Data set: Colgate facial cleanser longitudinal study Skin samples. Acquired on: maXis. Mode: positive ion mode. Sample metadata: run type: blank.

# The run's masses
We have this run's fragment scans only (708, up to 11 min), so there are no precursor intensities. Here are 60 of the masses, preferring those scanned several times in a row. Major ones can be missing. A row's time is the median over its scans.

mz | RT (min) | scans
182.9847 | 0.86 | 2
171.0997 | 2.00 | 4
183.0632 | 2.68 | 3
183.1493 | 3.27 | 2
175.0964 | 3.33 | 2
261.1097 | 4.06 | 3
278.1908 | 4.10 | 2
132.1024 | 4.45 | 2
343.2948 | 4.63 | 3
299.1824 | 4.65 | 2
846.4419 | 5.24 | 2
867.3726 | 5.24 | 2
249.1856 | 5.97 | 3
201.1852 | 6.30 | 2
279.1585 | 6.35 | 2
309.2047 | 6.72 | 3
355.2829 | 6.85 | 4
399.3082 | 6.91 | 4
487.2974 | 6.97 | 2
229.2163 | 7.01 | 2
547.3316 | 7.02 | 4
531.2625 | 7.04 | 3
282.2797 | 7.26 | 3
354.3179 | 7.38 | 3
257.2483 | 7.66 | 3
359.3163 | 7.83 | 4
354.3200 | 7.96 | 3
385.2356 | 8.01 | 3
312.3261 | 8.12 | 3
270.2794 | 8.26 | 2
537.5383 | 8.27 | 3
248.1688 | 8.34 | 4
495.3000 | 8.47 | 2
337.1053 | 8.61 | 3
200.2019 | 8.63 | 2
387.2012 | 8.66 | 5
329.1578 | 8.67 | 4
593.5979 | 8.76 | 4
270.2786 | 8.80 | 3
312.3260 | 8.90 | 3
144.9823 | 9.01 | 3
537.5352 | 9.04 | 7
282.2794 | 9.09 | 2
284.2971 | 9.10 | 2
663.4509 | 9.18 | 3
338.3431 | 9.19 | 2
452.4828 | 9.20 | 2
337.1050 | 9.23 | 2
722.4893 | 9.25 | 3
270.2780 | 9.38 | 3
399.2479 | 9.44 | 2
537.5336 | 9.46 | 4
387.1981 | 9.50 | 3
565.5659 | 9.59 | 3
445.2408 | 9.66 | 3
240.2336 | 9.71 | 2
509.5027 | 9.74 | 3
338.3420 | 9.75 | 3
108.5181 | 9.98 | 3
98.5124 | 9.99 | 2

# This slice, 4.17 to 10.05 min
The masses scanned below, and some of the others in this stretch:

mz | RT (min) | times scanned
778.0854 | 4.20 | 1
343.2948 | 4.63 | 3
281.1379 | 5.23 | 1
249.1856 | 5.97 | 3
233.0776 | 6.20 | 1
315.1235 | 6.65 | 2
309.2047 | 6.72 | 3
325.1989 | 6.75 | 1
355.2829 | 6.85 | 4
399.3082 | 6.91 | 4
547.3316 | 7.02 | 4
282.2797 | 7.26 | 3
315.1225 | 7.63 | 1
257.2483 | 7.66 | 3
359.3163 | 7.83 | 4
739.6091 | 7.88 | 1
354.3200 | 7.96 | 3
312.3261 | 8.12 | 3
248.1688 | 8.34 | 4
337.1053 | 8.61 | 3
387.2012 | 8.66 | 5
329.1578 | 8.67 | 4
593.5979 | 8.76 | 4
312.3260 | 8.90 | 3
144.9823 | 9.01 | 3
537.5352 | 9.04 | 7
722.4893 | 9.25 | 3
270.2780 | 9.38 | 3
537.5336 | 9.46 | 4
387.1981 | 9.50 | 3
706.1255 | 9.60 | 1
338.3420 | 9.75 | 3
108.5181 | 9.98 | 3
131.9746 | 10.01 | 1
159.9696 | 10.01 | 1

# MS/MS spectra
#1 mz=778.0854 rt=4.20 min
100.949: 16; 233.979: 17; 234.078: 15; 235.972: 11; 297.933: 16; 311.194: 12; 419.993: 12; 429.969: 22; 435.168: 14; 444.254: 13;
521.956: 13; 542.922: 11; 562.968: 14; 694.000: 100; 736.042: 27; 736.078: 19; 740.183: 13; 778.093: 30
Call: Precursor loses C2H2O to 736.078, C3H6 to 736.042.

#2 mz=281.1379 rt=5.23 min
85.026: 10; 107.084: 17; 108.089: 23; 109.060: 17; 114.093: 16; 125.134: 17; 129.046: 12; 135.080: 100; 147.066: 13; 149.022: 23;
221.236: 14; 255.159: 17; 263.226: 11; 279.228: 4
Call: Precursor loses C6H10O4 to 135.080. Assigned ions: 149.022 C8H5O3+, 147.066 C6H11O4+, 135.080 C9H11O+, 107.084 C8H11+. Best ion formula, uncertain: C15H21O5+. Estimated probability 0.79.

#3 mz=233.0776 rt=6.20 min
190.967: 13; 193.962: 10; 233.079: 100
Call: Best ion formula, uncertain: C11H14NaO4+. This scan alone may not settle the call.

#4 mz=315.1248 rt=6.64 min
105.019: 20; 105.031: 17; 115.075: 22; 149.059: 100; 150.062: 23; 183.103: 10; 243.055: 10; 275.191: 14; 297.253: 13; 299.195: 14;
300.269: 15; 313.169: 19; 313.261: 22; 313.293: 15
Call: Best ion formula, uncertain: C18H19O5+. This scan alone may not settle the call.

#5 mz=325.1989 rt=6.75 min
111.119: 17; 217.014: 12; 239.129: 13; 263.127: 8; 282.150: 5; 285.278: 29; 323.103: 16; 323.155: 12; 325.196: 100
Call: Best ion formula, uncertain: C16H30NaO5+. Another ion of the same compound would help confirm this.

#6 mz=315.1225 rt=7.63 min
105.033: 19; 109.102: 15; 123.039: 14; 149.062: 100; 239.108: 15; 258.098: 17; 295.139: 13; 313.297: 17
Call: Assigned ions: 109.102 C8H13+, 105.033 C7H5O+. [M+H]+ of C18H18O5; best candidate, uncertain: Diethylene glycol dibenzoate, O=C(OCCOCCOC(=O)c1ccccc1)c1ccccc1. Some main peaks are unassigned, so the spectrum may be mixed.

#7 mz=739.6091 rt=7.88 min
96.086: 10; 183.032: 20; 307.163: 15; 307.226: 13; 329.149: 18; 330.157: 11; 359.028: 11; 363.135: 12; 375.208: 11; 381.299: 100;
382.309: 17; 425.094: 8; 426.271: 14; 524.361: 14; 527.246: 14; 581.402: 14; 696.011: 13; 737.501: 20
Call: Ion formula C42H84NaO8+; adduct and structure open. Another ion of the same compound would help confirm this.

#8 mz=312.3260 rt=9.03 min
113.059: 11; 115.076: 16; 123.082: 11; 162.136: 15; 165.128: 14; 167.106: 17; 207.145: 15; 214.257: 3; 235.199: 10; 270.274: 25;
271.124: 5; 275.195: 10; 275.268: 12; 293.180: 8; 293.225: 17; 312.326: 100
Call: Best ion formula, uncertain: C20H42NO+. This scan alone may not settle the call.

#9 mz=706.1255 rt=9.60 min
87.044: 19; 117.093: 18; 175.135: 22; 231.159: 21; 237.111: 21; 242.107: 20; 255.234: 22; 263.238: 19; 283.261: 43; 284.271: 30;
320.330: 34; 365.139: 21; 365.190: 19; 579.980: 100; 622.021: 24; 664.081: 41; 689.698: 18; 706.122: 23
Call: Precursor loses C3H6 to 664.081. Low-mass fragments fit 87.044 C4H7O2+.

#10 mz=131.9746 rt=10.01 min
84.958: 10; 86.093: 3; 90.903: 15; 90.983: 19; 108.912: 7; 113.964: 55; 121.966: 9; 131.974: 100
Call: Probably not a sample metabolite as such: iron adduct ion, FeC2H6NO2+. This scan alone may not settle the call. Estimated probability 0.93.

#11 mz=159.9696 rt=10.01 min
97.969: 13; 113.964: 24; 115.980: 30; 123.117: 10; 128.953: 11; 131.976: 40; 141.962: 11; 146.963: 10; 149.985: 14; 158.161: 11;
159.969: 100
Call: Likely inorganic or metal-containing ion. Estimated probability 0.80.

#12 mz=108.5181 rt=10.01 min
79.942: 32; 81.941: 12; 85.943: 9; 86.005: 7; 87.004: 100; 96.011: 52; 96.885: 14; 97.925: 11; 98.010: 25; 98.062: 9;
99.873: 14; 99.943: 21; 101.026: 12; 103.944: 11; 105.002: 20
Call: Likely inorganic or metal-containing ion. This scan alone may not settle the call. Estimated probability 0.77.

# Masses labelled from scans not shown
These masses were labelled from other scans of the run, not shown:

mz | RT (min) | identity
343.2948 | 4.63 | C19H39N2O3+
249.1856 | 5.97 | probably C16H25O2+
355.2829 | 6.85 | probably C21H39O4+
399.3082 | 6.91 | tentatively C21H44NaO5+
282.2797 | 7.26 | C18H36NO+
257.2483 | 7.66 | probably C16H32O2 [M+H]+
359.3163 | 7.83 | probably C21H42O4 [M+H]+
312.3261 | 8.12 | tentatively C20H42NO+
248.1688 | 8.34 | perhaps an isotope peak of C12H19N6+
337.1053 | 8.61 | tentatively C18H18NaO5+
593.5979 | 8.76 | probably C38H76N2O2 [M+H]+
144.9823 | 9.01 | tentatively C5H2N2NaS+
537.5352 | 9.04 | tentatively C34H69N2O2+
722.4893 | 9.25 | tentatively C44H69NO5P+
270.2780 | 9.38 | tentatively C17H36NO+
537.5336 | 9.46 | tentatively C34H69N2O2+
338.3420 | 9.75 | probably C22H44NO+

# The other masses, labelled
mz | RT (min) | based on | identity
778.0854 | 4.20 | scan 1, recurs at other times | no label (perhaps background, or a peak's tail)
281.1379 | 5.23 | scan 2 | tentatively C15H21O5+
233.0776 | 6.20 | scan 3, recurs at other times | tentatively C11H14NaO4+ (perhaps background, or a peak's tail)
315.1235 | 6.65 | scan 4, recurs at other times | tentatively C18H19O5+ (perhaps background, or a peak's tail)
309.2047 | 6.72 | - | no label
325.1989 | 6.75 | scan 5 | tentatively C16H30NaO5+
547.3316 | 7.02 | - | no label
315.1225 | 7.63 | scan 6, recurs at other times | tentatively Diethylene glycol dibenzoate, C18H18O5 [M+H]+ (the spectrum may be mixed), usually a lab contaminant (perhaps background, or a peak's tail)
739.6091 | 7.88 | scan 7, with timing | probably [2M+Na]+ of the molecule that gives 359.3163 (C21H42O4)
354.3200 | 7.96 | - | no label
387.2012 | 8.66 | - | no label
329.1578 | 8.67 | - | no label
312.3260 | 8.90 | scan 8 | tentatively C20H42NO+
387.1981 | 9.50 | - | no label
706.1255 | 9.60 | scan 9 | no label
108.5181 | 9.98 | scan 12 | probably an inorganic or metal-containing ion
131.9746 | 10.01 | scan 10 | probably an iron adduct ion
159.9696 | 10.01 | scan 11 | probably an inorganic or metal-containing ion

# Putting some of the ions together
- At 7.83 min, 2 masses probably come from one molecule, C21H42O4: 359.3163 [M+H]+ and 739.6091 [2M+Na]+.